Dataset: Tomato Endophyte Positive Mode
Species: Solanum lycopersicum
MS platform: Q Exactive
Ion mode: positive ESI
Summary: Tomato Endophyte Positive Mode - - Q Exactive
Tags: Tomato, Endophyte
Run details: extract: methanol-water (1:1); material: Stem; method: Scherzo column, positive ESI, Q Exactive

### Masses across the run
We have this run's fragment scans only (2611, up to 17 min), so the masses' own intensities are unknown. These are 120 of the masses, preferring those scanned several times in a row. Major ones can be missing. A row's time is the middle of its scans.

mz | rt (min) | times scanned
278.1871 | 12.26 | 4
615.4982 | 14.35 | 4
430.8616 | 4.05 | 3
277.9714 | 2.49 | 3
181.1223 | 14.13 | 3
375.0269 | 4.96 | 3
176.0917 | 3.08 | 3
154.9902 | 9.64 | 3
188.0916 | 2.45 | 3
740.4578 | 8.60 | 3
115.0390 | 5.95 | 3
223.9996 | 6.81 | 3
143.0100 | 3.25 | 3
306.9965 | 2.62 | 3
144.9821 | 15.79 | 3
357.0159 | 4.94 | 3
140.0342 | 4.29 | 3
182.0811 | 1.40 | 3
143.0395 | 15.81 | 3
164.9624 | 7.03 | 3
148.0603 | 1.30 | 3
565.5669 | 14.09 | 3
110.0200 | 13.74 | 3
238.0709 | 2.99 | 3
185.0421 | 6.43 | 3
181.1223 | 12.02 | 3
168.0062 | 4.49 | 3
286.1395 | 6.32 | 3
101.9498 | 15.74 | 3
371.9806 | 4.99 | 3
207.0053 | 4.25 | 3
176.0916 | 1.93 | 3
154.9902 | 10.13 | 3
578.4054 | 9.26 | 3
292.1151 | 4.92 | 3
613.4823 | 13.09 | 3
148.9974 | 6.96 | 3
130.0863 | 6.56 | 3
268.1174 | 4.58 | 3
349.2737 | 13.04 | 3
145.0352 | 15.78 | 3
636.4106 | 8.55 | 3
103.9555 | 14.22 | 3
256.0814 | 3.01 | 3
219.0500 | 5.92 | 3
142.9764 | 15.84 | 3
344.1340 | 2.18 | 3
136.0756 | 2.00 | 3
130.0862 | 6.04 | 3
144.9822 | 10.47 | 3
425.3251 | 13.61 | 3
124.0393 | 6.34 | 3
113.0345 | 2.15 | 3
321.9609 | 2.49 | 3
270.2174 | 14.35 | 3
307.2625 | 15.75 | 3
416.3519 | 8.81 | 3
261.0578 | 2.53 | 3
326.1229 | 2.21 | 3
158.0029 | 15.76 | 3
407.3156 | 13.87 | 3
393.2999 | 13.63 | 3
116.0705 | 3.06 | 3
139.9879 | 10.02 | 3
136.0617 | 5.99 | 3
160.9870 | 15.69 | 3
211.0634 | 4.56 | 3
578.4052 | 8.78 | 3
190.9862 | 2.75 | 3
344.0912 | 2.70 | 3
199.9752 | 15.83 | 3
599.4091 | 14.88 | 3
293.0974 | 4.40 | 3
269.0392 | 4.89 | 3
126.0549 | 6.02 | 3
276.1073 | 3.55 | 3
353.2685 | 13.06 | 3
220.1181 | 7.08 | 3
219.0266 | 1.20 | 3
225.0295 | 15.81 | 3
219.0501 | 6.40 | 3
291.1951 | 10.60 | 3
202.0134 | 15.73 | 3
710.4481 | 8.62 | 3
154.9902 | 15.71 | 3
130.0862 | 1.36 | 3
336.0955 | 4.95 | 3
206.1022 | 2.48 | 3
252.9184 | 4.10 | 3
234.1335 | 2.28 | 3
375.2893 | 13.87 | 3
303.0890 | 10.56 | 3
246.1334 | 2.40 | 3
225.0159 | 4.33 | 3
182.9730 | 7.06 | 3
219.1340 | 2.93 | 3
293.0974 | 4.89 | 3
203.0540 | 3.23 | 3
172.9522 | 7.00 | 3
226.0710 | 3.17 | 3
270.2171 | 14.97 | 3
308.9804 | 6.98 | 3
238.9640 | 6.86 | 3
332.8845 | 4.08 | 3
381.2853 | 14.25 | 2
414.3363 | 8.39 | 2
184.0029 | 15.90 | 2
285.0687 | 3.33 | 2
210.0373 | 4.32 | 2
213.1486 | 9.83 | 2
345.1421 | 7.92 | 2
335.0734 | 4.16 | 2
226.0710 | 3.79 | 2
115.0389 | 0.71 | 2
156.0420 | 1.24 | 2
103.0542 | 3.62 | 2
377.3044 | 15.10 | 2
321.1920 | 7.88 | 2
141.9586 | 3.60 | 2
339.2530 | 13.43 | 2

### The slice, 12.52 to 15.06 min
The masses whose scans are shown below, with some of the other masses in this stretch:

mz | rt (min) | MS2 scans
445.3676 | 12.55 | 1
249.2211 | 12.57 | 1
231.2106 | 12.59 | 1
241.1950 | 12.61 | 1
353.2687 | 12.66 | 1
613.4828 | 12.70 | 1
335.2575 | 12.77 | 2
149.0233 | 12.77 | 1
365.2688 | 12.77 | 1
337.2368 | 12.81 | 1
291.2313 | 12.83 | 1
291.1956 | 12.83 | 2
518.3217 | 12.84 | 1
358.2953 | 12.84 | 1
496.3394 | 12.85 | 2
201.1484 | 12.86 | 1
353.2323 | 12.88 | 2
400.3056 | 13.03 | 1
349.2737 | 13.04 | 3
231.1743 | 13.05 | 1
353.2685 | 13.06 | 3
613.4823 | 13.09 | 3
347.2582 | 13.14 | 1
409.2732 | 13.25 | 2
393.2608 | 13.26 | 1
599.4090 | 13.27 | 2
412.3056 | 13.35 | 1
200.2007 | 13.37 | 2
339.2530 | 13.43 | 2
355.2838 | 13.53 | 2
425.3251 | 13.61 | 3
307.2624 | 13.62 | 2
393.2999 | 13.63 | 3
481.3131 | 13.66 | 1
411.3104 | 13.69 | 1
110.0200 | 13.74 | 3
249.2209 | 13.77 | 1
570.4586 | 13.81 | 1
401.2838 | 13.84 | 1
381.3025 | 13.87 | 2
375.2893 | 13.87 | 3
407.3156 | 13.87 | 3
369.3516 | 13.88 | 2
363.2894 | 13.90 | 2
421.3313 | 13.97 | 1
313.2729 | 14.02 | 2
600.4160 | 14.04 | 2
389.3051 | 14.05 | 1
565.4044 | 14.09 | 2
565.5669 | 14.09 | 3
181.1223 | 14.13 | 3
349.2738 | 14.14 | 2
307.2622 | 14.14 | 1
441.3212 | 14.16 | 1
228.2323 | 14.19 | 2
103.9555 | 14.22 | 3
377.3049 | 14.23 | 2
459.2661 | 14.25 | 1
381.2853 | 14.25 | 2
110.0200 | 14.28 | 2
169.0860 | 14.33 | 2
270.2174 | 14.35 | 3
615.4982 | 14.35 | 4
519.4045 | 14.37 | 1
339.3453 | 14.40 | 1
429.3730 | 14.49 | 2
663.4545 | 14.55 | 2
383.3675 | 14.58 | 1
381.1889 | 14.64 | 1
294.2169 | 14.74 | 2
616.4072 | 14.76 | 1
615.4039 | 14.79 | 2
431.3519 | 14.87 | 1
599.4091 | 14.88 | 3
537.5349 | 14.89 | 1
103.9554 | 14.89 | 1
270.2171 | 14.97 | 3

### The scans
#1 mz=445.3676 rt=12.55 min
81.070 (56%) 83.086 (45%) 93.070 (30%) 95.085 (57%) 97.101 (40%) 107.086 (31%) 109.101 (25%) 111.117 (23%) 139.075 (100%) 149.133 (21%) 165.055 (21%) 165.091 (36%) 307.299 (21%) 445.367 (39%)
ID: Ion formula C29H49O3+; adduct and structure open.

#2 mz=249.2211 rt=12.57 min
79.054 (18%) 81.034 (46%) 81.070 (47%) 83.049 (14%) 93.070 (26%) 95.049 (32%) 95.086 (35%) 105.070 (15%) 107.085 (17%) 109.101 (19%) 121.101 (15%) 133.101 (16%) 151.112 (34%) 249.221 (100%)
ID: Ion formula C17H29O+; adduct and structure open.

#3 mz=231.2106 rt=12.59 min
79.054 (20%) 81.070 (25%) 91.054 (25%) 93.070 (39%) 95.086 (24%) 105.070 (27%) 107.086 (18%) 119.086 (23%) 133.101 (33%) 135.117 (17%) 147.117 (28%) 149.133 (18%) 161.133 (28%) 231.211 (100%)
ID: Ion formula C17H27+; adduct and structure open.

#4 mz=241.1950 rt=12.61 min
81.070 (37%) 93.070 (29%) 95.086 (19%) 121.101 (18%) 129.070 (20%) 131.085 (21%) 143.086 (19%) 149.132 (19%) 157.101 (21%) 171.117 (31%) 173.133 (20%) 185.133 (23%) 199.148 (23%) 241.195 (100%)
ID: Ion formula C18H25+; adduct and structure open.

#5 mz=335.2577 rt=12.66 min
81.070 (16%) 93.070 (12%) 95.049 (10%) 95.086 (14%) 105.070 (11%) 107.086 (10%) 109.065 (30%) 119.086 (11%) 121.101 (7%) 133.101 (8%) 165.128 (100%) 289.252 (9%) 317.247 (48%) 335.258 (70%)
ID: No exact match. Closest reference: 8-[3-oxo-2-[(E)-pent-2-enyl]cyclopenten-1-yl]octanoic acid, CCC=CCC1=C(CCCCCCCC(=O)O)CCC1=O ([M+H]+ 293.2111), shifted by +42.0470 (+C3H6). Ion C21H35O3+, neutral C21H34O3. Treat the relationship as a lead only.

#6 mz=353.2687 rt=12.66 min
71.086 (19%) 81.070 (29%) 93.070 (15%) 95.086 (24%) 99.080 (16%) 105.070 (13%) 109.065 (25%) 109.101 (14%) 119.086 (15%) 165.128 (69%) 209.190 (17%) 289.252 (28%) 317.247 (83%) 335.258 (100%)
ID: Peaks explained: 335.258 C21H35O3+, 317.247 C21H33O2+. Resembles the [M+H]+ spectrum of FA 18:2;O (m/z 297.2424); the precursor differs by +C3H4O. Likely C21H36O4, observed as [M+H]+. The link is tentative.

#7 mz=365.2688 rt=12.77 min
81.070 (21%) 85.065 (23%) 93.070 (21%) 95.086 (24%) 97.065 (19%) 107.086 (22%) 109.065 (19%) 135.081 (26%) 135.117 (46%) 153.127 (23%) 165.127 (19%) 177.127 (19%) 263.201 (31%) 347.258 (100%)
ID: Assigned product ions: 347.258 C22H35O3+, 135.117 C10H15+. Ion formula C22H37O4+; adduct and structure open.

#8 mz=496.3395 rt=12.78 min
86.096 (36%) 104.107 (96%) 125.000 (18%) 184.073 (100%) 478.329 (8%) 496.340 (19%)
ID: Assigned product ions: 184.073 C5H15NO4P+, 104.107 C5H14NO+, 86.096 C5H12N+. Fragments are those of a lysophosphatidylcholine. Mass fits LPC 16:0, C24H50NO7P, as [M+H]+.

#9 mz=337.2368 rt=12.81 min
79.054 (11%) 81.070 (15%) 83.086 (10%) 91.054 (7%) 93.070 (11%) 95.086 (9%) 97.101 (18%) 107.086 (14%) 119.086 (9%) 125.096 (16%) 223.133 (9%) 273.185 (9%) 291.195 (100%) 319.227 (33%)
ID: Peaks explained: 319.227 C20H31O3+, 291.195 C18H27O3+, 97.101 C7H13+. Ion formula C20H33O4+; adduct and structure open.

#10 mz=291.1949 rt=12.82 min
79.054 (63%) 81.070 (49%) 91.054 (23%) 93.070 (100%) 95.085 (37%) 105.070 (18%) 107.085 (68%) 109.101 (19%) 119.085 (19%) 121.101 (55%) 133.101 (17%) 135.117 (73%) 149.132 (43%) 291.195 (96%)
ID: Fragment formulas: 135.117 C10H15+, 107.085 C8H11+, 93.070 C7H9+. Ion formula C18H27O3+; adduct and structure open.

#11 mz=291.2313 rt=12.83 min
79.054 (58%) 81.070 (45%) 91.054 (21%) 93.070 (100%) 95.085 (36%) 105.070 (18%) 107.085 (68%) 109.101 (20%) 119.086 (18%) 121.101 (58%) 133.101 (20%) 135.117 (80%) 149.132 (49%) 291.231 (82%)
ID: Fragment formulas: 135.117 C10H15+, 93.070 C7H9+. Ion formula C19H31O2+; adduct and structure open. Class: Fatty Acyls.

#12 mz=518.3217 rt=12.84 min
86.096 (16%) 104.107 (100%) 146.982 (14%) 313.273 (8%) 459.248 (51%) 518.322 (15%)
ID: Appears at about the same time as scan 8, and the two masses fit one molecule, C24H50NO7P, as [M+H]+ there and [M+Na]+ here. [M+Na]+ of LPC 16:0, C24H50NO7P; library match, given at the level the spectrum supports. Compound class: lysophosphatidylcholine.

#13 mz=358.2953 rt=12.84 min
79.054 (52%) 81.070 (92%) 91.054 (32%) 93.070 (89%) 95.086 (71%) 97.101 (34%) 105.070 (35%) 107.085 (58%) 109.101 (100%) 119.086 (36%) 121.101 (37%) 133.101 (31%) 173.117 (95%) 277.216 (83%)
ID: Ion formula probably C20H40NO4+.

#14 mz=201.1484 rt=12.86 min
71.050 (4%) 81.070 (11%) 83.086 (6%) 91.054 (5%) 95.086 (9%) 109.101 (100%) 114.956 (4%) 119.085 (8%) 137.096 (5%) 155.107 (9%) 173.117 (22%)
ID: C11H21O3+; most likely C11H20O3 as [M+H]+. No structure assigned. Class: Fatty Acyls.
Possible structures for C11H20O3 [M+H]+ (probability): Ethyl 9-oxononanoate, CCOC(=O)CCCCCCCC=O: 0.25; not listed: 0.75

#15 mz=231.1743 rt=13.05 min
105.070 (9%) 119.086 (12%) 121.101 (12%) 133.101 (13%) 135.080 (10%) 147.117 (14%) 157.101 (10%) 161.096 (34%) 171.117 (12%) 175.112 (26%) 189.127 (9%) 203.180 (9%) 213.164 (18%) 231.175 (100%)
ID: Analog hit: Nootkatone | C=C(C)C1CCC2=CC(=O)CC(C)C2(C)C1 | [M+H]+ | delta +12.0000 | +C. That gives C16H22O ([M+H]+). The link is tentative.

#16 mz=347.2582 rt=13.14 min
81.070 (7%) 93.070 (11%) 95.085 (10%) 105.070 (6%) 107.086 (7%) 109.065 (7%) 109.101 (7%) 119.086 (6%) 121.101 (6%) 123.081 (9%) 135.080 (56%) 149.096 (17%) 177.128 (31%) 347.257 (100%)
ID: C22H35O3+; most likely C22H34O3 as [M+H]+. No structure assigned.
Possible structures for C22H34O3 [M+H]+ (probability): CCCC=Cc1oc(C=CCCCCCCCCC(=O)O)c(C)c1C (in silico): 0.17; not listed: 0.83

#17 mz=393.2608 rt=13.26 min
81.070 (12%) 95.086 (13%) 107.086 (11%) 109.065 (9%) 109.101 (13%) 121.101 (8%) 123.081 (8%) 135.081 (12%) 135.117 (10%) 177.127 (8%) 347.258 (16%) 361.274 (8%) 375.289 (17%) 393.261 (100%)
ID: C21H38NaO5+; most likely C21H38O5 as [M+Na]+. No structure assigned. Another ion of the same compound would help confirm this.

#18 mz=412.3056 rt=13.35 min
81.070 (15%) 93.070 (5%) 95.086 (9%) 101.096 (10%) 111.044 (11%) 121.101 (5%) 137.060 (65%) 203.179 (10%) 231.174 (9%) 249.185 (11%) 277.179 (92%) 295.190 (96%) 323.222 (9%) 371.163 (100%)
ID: Ion formula probably C23H42NO5+.
Possible structures for C23H38O5 [M+NH4]+ (probability): Gemeprost, CCCCC(C)(C)C(O)C=CC1C(O)CC(=O)C1CCCCC=CC(=O)OC: 0.11; not listed: 0.89

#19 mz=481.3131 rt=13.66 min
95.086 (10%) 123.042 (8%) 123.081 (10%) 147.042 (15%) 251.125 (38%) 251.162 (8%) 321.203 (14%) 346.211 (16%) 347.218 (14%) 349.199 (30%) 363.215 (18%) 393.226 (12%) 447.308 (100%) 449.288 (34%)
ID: Precursor loses CH4O to 449.288. Ion formula probably C25H46NaO7+. Another ion of the same compound would help confirm this.

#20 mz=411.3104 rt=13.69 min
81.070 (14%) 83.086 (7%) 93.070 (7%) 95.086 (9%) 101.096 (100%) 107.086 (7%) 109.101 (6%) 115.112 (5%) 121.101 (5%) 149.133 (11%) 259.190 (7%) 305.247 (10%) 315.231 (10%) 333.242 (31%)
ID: Ion formula probably C24H43O5+.

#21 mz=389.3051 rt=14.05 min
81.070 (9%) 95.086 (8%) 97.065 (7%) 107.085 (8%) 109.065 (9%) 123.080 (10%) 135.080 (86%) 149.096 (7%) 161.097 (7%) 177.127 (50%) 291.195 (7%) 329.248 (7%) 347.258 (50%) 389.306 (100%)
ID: Ion formula C25H41O3+; adduct and structure open.

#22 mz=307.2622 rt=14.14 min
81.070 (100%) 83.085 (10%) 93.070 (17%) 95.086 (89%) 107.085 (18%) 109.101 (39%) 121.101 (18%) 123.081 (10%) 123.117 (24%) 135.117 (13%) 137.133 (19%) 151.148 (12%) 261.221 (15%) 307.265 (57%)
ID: FA 18:3 ethyl ester, C20H34O2, [M+H]+ (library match). Compound class: fatty acid ester.

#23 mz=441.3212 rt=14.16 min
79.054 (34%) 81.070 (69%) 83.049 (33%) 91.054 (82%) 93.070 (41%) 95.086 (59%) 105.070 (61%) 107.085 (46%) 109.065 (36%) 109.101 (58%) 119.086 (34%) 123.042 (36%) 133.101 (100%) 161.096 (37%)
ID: Ion formula probably C25H45O6+. Another ion of the same compound would help confirm this.

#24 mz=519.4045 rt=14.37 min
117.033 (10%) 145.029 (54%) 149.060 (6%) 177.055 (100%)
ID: Ion formula C32H55O5+; adduct and structure open. Class: Cinnamic acids and derivatives.

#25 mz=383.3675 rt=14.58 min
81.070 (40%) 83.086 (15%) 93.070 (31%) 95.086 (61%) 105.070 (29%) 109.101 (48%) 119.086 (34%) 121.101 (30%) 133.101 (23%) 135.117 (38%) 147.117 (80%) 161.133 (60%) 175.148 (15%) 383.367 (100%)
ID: Ion formula C28H47+; adduct and structure open. Class: Steroids and steroid derivatives.
Possible structures (probability): Campesterol, CC(C)C(C)CCC(C)C1CCC2C3CC=C4CC(O)CCC4(C)C3CCC12C as [M+H-H2O]+: 0.26; 6alpha-hydroxycampestanol, CC(C)C(C)CCC(C)C1CCC2C3CC(O)C4CC(O)CCC4(C)C3CCC12C as [M+H-2H2O]+: 0.04; not listed: 0.70

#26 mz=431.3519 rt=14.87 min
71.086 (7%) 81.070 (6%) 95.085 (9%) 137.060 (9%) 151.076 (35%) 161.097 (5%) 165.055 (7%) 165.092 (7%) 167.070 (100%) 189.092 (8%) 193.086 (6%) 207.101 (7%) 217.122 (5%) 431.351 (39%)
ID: Ion formula C28H47O3+; adduct and structure open.

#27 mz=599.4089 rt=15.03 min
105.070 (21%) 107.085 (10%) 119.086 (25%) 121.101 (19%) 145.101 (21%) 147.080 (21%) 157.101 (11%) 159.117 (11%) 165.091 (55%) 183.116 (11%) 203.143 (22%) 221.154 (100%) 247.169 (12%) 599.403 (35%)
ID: Peaks explained: 221.154 C14H21O2+, 165.091 C10H13O2+, 119.086 C9H11+. Ion formula probably C40H55O4+.

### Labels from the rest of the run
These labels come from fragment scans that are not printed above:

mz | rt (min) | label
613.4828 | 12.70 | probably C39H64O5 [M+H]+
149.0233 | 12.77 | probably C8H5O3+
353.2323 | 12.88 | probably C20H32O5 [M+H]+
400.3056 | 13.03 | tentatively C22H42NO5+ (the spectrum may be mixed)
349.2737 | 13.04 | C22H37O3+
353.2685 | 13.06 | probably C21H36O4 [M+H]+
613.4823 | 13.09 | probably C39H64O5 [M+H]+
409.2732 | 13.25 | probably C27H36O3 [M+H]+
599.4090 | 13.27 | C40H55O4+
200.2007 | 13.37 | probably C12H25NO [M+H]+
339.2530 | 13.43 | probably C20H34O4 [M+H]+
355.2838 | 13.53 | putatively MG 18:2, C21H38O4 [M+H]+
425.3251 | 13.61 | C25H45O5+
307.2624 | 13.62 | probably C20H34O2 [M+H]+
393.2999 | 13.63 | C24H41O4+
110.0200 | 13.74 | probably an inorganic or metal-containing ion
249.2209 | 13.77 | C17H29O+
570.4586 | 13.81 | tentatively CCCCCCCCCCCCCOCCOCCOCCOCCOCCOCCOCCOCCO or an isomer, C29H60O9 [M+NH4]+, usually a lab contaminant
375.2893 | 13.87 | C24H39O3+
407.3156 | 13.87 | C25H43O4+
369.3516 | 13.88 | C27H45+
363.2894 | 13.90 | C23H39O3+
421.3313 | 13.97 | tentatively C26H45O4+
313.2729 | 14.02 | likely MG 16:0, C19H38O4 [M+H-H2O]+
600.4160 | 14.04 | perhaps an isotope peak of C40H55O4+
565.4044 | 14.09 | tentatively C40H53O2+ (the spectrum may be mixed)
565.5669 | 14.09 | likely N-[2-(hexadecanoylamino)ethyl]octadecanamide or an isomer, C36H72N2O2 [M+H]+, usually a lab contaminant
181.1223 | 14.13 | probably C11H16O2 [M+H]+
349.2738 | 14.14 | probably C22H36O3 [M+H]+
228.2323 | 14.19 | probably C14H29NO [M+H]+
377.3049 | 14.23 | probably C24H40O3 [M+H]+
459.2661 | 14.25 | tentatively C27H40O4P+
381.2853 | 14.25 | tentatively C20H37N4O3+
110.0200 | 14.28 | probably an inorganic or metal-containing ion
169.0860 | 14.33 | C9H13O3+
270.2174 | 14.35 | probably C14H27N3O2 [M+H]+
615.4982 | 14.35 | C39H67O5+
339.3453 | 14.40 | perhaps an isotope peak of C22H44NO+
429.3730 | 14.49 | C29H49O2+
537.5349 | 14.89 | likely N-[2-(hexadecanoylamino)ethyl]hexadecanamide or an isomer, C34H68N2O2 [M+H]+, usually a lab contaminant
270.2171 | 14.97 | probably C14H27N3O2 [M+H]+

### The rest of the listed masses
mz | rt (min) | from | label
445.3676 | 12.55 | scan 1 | C29H49O3+
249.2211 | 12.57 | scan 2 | C17H29O+
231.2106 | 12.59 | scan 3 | C17H27+
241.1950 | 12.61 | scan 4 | C18H25+
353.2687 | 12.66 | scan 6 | probably C21H36O4 [M+H]+
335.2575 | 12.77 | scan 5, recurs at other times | probably C21H34O3 [M+H]+ (perhaps background, or a peak's tail)
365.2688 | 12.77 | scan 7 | C22H37O4+
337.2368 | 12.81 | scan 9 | C20H33O4+
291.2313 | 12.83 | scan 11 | C19H31O2+
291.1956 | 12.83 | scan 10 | C18H27O3+
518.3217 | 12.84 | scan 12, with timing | probably [M+Na]+ of the molecule that gives 496.3394 (LPC 16:0)
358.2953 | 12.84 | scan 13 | tentatively C20H40NO4+
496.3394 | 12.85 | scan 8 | LPC 16:0, C24H50NO7P [M+H]+
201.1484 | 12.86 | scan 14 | probably C11H20O3 [M+H]+
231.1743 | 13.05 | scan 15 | probably C16H22O [M+H]+
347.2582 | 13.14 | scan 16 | probably C22H34O3 [M+H]+
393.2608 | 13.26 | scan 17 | probably C21H38O5 [M+Na]+
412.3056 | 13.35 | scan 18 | tentatively C23H42NO5+
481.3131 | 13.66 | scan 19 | tentatively C25H46NaO7+
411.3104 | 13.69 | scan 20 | tentatively C24H43O5+
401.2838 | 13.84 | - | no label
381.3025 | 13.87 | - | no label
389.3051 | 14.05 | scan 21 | C25H41O3+
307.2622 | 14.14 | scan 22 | putatively FA 18:3 ethyl ester, C20H34O2 [M+H]+
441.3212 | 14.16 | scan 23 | tentatively C25H45O6+
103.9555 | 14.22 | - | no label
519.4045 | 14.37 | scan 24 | C32H55O5+
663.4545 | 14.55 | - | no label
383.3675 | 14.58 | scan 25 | C28H47+
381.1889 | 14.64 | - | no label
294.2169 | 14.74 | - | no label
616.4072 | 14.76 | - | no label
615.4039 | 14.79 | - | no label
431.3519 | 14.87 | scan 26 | C28H47O3+
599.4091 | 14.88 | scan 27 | tentatively C40H55O4+
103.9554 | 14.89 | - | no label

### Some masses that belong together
- At 12.85 min, 2 masses probably come from one molecule, LPC 16:0 (C24H50NO7P): 496.3394 [M+H]+ and 518.3217 [M+Na]+.